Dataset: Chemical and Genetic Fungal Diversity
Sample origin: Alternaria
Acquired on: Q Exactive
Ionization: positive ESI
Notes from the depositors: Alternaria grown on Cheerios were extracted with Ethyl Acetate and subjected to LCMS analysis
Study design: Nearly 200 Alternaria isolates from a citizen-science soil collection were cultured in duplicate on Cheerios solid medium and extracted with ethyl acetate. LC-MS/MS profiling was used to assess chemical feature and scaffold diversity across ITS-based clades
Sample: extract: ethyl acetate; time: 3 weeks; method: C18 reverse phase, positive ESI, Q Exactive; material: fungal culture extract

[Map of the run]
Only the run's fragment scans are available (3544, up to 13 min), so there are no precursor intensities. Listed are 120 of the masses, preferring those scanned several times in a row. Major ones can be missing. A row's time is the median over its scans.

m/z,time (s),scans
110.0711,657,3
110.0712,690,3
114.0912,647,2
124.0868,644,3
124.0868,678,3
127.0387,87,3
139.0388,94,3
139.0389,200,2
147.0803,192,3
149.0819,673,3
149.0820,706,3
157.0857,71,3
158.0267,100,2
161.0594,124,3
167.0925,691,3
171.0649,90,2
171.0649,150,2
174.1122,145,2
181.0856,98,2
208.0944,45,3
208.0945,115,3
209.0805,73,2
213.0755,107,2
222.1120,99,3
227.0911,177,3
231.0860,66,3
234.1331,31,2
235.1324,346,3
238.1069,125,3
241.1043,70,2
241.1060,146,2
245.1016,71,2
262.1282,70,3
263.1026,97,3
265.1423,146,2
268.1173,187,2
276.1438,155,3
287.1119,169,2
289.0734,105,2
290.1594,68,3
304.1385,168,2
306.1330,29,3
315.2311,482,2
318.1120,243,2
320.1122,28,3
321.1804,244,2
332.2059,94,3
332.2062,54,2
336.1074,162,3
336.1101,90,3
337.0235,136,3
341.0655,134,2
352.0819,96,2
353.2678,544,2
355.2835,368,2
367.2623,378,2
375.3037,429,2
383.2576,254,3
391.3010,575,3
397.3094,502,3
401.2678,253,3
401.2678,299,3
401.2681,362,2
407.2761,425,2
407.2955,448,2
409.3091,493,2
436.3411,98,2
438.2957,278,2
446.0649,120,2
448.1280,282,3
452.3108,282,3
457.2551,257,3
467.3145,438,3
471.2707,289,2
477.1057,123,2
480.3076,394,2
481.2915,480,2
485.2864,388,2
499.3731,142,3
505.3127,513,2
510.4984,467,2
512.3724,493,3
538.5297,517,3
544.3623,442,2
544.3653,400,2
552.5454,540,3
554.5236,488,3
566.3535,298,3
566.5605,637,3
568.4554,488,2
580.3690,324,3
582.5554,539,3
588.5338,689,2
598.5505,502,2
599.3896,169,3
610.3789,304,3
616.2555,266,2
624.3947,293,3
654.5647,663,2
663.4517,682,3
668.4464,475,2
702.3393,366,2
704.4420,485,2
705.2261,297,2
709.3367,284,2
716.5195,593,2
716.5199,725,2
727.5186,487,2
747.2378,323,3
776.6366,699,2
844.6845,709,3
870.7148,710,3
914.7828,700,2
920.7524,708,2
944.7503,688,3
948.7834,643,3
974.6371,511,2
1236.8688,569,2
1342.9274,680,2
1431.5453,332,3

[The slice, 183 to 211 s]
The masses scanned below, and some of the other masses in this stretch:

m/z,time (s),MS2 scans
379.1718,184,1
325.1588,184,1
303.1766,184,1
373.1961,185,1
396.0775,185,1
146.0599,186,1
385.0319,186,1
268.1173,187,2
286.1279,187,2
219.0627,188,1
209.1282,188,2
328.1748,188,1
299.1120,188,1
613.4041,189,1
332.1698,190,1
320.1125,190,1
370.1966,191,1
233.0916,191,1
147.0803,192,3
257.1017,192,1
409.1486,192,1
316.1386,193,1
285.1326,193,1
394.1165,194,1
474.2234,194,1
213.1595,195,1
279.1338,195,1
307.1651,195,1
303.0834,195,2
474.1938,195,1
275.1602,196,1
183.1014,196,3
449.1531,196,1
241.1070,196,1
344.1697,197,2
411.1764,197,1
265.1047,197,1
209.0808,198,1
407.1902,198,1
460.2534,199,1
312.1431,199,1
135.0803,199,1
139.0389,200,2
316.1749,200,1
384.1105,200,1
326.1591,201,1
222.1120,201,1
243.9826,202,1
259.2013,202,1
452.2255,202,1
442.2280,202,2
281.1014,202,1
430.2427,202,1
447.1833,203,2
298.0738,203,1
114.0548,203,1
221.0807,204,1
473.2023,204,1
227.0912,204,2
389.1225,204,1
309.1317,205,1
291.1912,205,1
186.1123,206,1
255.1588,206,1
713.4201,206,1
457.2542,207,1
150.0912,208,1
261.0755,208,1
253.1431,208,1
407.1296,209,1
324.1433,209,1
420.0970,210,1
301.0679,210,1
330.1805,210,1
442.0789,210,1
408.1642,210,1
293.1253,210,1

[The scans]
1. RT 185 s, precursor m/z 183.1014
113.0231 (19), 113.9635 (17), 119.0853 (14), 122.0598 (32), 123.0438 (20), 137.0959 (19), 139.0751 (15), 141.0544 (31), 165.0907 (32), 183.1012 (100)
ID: Neutral losses: H2O to 165.0907, C3H6 to 141.0544, CH2O2 to 137.0959, CH2O2 + H2O to 119.0853. C10H15O3+; most likely C10H14O3 as [M+H]+. No structure assigned. Estimated probability 0.72.

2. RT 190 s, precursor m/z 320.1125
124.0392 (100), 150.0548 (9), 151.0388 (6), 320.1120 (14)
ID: Level 4: C16H18NO6+.

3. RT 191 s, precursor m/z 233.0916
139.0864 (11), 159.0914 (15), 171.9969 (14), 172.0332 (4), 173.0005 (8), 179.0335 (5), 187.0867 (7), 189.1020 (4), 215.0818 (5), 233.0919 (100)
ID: Neutral losses: H2O to 215.0818, CO2 to 189.1020, CH2O2 to 187.0867, C2H2O3 to 159.0914. C12H13N2O3+; most likely C12H12N2O3 as [M+H]+. No structure assigned.

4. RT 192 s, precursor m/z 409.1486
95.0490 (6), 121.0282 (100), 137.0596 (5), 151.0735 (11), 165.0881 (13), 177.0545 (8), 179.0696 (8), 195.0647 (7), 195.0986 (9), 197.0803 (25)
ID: Fragment formulas: 197.0803 C10H13O4+, 195.0647 C10H11O4+, 179.0696 C10H11O3+, 177.0545 C10H9O3+, 121.0282 C7H5O2+, 95.0490 C6H7O+. C20H25O9+; most likely C20H24O9 as [M+H]+. No structure assigned. Estimated probability 0.84.

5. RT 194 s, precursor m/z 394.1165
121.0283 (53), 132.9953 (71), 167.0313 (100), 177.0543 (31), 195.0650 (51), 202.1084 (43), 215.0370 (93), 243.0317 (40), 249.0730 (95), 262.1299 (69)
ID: No formula scored well. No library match.

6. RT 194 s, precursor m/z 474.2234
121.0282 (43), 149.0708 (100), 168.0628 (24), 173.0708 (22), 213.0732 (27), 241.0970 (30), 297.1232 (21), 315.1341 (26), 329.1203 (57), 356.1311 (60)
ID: Ion formula probably C24H32N3O7+. Estimated probability 0.74.

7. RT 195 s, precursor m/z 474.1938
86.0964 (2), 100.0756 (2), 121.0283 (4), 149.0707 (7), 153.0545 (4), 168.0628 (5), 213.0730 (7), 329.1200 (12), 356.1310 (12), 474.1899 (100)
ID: By mass alone: 153.0545 C8H9O3+, 100.0756 C5H10NO+, 86.0964 C5H12N+. Commonly read as 86.0964 (leucine or isoleucine immonium), though other structures fit. No formula scored well. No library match.

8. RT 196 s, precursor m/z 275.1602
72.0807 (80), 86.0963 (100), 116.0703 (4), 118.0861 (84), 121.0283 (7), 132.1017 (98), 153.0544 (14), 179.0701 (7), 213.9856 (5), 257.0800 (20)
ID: Neutral losses: C8H13NO5 to 72.0807. Ranked ion formulas (unconfirmed): C12H23N2O5+ 0.59. The first would be C12H22N2O5 as [M+H]+. If C12H23N2O5+: peaks explained: 179.0701 C10H11O3+, 132.1017 C6H14NO2+, 121.0283 C7H5O2+, 118.0861 C5H12NO2+, 86.0963 C5H12N+, 72.0807 C4H10N+. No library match.

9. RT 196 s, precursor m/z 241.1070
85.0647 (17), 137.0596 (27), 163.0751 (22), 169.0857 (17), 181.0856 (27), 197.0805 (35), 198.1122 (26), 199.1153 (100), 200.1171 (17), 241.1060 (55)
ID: Neutral losses: C2H4O2 to 181.0856. Fragment formulas: 197.0805 C10H13O4+, 181.0856 C10H13O3+, 163.0751 C10H11O2+, 137.0596 C8H9O2+. C12H17O5+; most likely C12H16O5 as [M+H]+. No structure assigned. Estimated probability 0.90.

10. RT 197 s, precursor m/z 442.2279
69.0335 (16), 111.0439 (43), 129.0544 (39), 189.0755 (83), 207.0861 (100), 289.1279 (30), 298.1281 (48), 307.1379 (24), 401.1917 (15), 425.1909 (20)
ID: Fragment formulas: 207.0861 C8H15O6+, 189.0755 C8H13O5+, 111.0439 C6H7O2+. C18H36NO11+; most likely C18H32O11 as [M+NH4]+. No structure assigned. Estimated probability 0.95.

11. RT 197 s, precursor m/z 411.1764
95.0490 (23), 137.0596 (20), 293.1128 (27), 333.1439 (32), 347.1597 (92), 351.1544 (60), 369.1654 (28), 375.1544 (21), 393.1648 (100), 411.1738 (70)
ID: Neutral losses: 2 H2O to 375.1544, C2H2O to 369.1654, C2H4O2 to 351.1544, CH2O2 + H2O to 347.1597. By mass alone: 137.0596 C8H9O2+, 95.0490 C6H7O+. Ranked ion formulas (unconfirmed): C19H27N2O8+ 0.39; C20H31N2O3S2+ 0.21. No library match.

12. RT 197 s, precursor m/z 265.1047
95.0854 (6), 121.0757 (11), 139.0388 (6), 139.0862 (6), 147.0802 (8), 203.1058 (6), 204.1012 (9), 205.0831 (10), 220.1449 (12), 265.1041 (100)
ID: Neutral losses: C2H4O2 to 205.0831. By mass alone: 139.0862 C7H11N2O+, 139.0388 C7H7O3+, 121.0757 C7H9N2+, 95.0854 C7H11+. No formula scored well. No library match.

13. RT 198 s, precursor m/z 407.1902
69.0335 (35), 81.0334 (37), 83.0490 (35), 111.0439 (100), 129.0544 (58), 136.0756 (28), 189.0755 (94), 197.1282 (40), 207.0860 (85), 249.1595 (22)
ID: Appears at about the same time as scan 10, and the two masses fit one molecule, C18H32O11, as [M+NH4]+ there and [M+H-H2O]+ here. Without that clue: By mass alone: 129.0544 C6H9O3+, 111.0439 C6H7O2+, 83.0490 C5H7O+, 81.0334 C5H5O+, 69.0335 C4H5O+. No formula scored well. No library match.

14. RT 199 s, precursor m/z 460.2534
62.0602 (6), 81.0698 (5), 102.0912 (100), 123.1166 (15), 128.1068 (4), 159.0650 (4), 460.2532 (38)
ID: Ion formula probably C22H38NO9+. A better scan would help confirm this. Estimated probability 0.72.
Ranked candidates for C22H37NO9 [M+H]+: COC(=O)CCC(=O)OCCOC(=O)CCC(=O)OCCN1C(C)(C)CC(O)CC1(C)C (in silico) 0.11; other 0.89

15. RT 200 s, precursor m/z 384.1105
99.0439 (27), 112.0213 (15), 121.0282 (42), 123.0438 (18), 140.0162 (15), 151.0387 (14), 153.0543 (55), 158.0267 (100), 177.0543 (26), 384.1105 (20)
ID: Ranked ion formulas (unconfirmed): C17H22NO7S+ 0.77. If C17H22NO7S+: peaks explained: 177.0543 C10H9O3+, 158.0267 C6H8NO2S+, 153.0543 C8H9O3+, 123.0438 C7H7O2+, 121.0282 C7H5O2+, 99.0439 C5H7O2+. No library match.

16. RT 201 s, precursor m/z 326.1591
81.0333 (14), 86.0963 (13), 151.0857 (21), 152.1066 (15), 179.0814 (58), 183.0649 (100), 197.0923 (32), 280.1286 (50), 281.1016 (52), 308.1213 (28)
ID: Neutral losses: C2H7N to 281.1016. Assigned product ions: 281.1016 C14H17O6+, 183.0649 C9H11O4+, 152.1066 C9H14NO+, 86.0963 C5H12N+, 81.0333 C5H5O+. Ion formula probably C16H24NO6+. Estimated probability 0.71.

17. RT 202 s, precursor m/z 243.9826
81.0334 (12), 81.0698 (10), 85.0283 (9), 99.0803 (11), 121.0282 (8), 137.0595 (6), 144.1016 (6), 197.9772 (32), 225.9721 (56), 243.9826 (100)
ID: Neutral losses: H2O to 225.9721, CH2O2 to 197.9772. C9H7ClNO3S+; most likely C9H6ClNO3S as [M+H]+. No structure assigned. Estimated probability 0.89.
Ranked candidates for C9H6ClNO3S [M+H]+: benazolin, O=C(O)Cn1c(=O)sc2cccc(Cl)c21 0.19; other 0.81

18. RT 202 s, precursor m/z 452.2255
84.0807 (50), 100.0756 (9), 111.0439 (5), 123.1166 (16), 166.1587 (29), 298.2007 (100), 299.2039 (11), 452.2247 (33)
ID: Assigned product ions: 298.2007 C16H28NO4+, 166.1587 C11H20N+, 84.0807 C5H10N+. Tentatively COC(=O)CCC(=O)OCCN1C(C)(C)CC(OC(=O)CCC(=O)OC)CC1(C)C (C21H35NO8, [M+Na]+). Estimated probability 0.52.
Ranked candidates for C21H35NO8 [M+Na]+: COC(=O)CCC(=O)OCCN1C(C)(C)CC(OC(=O)CCC(=O)OC)CC1(C)C 0.52; other 0.48

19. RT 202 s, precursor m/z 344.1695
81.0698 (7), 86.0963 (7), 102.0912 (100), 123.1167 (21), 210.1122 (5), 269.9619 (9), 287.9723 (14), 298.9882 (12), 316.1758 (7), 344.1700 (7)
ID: Assigned product ions: 123.1167 C9H15+, 102.0912 C5H12NO+. C16H26NO7+; most likely C16H25NO7 as [M+H]+. No structure assigned. Estimated probability 0.84.

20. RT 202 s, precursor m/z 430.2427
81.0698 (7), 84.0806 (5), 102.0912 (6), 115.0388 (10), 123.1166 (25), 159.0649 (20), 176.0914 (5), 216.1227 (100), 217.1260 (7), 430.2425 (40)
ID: Comes out with scan 18, and together they fit one molecule, C21H35NO8, as [M+Na]+ there and [M+H]+ here. [M+H]+ of C21H35NO8, probably COC(=O)CCC(=O)OCCN1C(C)(C)CC(OC(=O)CCC(=O)OC)CC1(C)C. Estimated probability 0.78. Class: Carboxylic acids and derivatives.
Ranked candidates for C21H35NO8 [M+H]+: COC(=O)CCC(=O)OCCN1C(C)(C)CC(OC(=O)CCC(=O)OC)CC1(C)C 0.78; other 0.22

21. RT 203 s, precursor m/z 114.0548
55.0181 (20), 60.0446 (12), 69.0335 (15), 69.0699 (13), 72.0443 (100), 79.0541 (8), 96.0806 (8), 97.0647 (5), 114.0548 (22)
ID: Ion formula C5H8NO2+; adduct and structure open. Estimated probability 1.00.
Ranked candidates: N-formyl-N-methylprop-2-enamide, C=CC(=O)N(C)C=O as [M+H]+ 0.06; N-Acetyl-beta-alanine, CC(=O)NCCC(=O)O as [M+H-H2O]+ 0.05; N-ethenyl-N-formylacetamide, C=CN(C=O)C(C)=O as [M+H]+ 0.03; Glutarimide, O=C1CCCC(=O)N1 as [M+H]+ 0.03; other 0.83

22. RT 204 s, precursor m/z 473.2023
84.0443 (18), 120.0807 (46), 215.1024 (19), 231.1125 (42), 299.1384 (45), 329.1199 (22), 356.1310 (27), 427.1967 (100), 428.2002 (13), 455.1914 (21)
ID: Neutral losses: H2O to 455.1914, CH2O2 to 427.1967. Fragments: 427.1967 C22H27N4O5+, 299.1384 C17H19N2O3+, 120.0807 C8H10N+. C23H29N4O7+; most likely C23H28N4O7 as [M+H]+. No structure assigned. Estimated probability 0.74.

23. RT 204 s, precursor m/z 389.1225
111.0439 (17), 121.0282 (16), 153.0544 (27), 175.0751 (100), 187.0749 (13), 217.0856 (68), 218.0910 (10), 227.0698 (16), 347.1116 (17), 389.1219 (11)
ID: C20H21O8+; most likely C20H20O8 as [M+H]+. No structure assigned. Estimated probability 0.80.
Ranked candidates for C20H20O8 [M+H]+: Epoxyquinol B, CC1OC2C3=C(C(=O)C4OC4C3O)C1C1C(C)OC=C3C(O)C4OC4C(=O)C321 0.14; other 0.86

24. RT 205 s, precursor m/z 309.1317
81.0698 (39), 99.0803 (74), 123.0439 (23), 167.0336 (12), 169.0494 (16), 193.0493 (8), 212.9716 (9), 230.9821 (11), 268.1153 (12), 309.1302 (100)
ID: Ranked ion formulas (unconfirmed): C16H21O6+ 0.65. The first would be C16H20O6 as [M+H]+. If C16H21O6+: assigned product ions: 99.0803 C6H11O+, 81.0698 C6H9+. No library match.

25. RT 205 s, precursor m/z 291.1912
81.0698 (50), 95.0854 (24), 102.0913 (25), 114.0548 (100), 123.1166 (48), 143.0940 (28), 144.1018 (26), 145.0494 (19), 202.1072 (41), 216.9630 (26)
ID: Ion formula probably C13H27N2O5+. This ion alone may not settle the call. Estimated probability 0.67.

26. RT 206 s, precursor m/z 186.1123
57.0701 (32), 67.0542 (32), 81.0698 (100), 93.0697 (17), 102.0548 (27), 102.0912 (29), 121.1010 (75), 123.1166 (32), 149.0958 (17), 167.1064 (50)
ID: Neutral losses: C5H7NO3 to 57.0701. C9H16NO3+; most likely C9H15NO3 as [M+H]+. No structure assigned. A better scan would help confirm this. Estimated probability 0.76.
Ranked candidates for C9H15NO3 [M+H]+: CC(=O)CC(=O)NC(=O)CC(C)C (in silico) 0.06; 2-methyl-N-(3-oxobutanoyl)butanamide, CCC(C)C(=O)NC(=O)CC(C)=O 0.05; N-(3-oxobutanoyl)pentanamide, CCCCC(=O)NC(=O)CC(C)=O 0.04; other 0.85

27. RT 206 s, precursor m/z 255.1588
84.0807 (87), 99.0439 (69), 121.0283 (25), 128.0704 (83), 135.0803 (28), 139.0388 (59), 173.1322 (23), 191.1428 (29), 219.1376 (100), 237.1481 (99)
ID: Neutral losses: H2O to 237.1481, 2 H2O to 219.1376, CH2O2 + H2O to 191.1428. By mass alone: 139.0388 C7H7O3+, 135.0803 C9H11O+, 99.0439 C5H7O2+, 84.0807 C5H10N+. Commonly read as 84.0807 (lysine or pipecolate immonium), though other structures fit. No formula scored well. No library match.

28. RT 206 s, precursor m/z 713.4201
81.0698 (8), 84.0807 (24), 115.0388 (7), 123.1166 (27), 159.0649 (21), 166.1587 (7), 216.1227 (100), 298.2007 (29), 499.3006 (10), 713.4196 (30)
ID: Ion formula probably C36H61N2O12+. Estimated probability 0.67.

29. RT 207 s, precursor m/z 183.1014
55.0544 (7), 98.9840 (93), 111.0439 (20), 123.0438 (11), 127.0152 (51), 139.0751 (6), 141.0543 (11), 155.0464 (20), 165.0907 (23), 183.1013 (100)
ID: Neutral losses: H2O to 165.0907, C3H6 to 141.0543. Ion formula C10H15O3+; adduct and structure open. Much of the strong signal is not assigned to this ion.

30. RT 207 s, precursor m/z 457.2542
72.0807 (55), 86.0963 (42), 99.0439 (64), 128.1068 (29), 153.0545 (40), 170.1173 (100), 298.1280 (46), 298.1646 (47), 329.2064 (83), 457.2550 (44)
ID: By mass alone: 170.1173 C9H16NO2+, 153.0545 C8H9O3+, 99.0439 C5H7O2+, 86.0963 C5H12N+, 72.0807 C4H10N+. Commonly read as 86.0963 (leucine or isoleucine immonium), though other structures fit. Ranked ion formulas (unconfirmed): C22H37N2O8+ 0.27. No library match.

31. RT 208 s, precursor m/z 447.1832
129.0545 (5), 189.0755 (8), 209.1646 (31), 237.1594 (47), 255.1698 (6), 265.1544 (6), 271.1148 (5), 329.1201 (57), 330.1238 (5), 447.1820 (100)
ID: Comes out with scan 10, and together they fit one molecule, C18H32O11, as [M+NH4]+ there and [M+Na]+ here. That would make the ion C18H32NaO11+.

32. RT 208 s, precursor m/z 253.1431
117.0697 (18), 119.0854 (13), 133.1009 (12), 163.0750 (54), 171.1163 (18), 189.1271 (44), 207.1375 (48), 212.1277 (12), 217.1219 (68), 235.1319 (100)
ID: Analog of 9a-hydroxy-3,4a,5-trimethyl-5,6,7,8,8a,9-hexahydro-4H-benzo[f][1]benzofuran-2-one (CC1=C2CC3(C)C(C)CCCC3CC2(O)OC1=O); mass difference +1.9793, +O -CH2. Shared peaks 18, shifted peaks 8. That gives C14H20O4 ([M+H]+). The scaffold is a hypothesis.

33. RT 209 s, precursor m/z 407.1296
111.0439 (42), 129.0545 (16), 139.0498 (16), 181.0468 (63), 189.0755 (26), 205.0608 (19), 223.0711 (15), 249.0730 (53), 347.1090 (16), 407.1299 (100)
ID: Neutral losses: C2H4O2 to 347.1090. C18H24NaO9+; most likely C18H24O9 as [M+Na]+. No structure assigned. A better scan would help confirm this. Estimated probability 0.87.

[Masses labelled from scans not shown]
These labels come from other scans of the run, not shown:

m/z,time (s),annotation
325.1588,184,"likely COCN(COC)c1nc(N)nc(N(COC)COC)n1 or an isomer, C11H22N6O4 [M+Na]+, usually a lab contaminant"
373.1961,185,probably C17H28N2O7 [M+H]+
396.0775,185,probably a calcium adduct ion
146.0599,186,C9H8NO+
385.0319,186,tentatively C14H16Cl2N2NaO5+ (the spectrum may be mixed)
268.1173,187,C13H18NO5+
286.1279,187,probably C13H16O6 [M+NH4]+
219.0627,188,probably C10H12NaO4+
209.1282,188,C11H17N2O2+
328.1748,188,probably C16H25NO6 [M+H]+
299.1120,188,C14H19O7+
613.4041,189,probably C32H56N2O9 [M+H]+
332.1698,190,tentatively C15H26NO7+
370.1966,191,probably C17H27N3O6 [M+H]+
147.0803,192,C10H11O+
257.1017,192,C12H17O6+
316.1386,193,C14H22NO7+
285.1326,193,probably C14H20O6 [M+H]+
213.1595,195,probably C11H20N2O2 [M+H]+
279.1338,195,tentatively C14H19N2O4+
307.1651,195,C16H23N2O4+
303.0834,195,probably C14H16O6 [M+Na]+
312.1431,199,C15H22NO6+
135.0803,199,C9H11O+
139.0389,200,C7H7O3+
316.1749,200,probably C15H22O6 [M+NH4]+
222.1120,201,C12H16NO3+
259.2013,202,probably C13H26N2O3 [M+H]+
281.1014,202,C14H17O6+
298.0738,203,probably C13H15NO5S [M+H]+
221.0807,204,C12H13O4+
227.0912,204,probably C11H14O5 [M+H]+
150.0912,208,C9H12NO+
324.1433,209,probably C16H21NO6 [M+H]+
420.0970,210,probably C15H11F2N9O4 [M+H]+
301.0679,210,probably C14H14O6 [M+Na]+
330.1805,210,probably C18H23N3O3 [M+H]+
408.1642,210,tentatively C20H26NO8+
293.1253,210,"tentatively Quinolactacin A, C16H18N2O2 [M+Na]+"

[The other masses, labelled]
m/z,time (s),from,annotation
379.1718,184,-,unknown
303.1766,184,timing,"probably [M+H]+ of the molecule that gives 325.1588 (likely COCN(COC)c1nc(N)nc(N(COC)COC)n1 or an isomer), usually a lab contaminant"
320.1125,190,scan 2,C16H18NO6+
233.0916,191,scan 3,probably C12H12N2O3 [M+H]+
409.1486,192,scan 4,probably C20H24O9 [M+H]+
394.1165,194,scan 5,unknown
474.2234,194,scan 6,tentatively C24H32N3O7+
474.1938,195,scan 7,unknown
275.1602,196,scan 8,unknown
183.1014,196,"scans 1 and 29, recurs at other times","probably C10H14O3 [M+H]+ (perhaps background, or a peak's tail)"
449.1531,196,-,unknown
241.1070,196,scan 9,probably C12H16O5 [M+H]+
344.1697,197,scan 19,probably C16H25NO7 [M+H]+
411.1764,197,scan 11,unknown
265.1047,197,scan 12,unknown
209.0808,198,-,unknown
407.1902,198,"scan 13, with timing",probably [M+H-H2O]+ of the molecule that gives 442.2280 (C18H32O11)
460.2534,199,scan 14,tentatively C22H38NO9+
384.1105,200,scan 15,unknown
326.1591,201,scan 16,tentatively C16H24NO6+
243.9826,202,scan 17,probably C9H6ClNO3S [M+H]+
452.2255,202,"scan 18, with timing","probably [M+Na]+ of the molecule that gives 430.2427 (C21H35NO8), usually a lab contaminant"
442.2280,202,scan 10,probably C18H32O11 [M+NH4]+
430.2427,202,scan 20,"likely COC(=O)CCC(=O)OCCN1C(C)(C)CC(OC(=O)CCC(=O)OC)CC1(C)C, C21H35NO8 [M+H]+, usually a lab contaminant"
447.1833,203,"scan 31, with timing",probably [M+Na]+ of the molecule that gives 442.2280 (C18H32O11)
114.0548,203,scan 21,C5H8NO2+
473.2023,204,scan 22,probably C23H28N4O7 [M+H]+
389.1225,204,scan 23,probably C20H20O8 [M+H]+
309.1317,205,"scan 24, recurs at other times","unknown (perhaps background, or a peak's tail)"
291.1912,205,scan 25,tentatively C13H27N2O5+
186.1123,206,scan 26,probably C9H15NO3 [M+H]+
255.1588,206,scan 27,unknown
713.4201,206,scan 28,tentatively C36H61N2O12+
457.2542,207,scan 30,unknown
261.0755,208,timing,probably [M+H-H2O]+ of the molecule that gives 301.0679 (C14H14O6)
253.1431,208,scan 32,probably C14H20O4 [M+H]+
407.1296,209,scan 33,probably C18H24O9 [M+Na]+
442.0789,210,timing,probably [M+Na]+ of the molecule that gives 420.0970 (C15H11F2N9O4)

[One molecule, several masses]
- At 184 s, 2 masses probably come from one molecule, likely COCN(COC)c1nc(N)nc(N(COC)COC)n1 or an isomer (C11H22N6O4), usually a lab contaminant: 325.1588 [M+Na]+ and 303.1766 [M+H]+.
- At 202 s, 3 masses probably come from one molecule, C18H32O11: 442.2280 [M+NH4]+, 447.1833 [M+Na]+ and 407.1902 [M+H-H2O]+.
- At 202 s, 2 masses probably come from one molecule, likely COC(=O)CCC(=O)OCCN1C(C)(C)CC(OC(=O)CCC(=O)OC)CC1(C)C (C21H35NO8), usually a lab contaminant: 430.2427 [M+H]+ and 452.2255 [M+Na]+.
- At 210 s, 2 masses probably come from one molecule, C15H11F2N9O4: 420.0970 [M+H]+ and 442.0789 [M+Na]+.
- At 210 s, 2 masses probably come from one molecule, C14H14O6: 301.0679 [M+Na]+ and 261.0755 [M+H-H2O]+.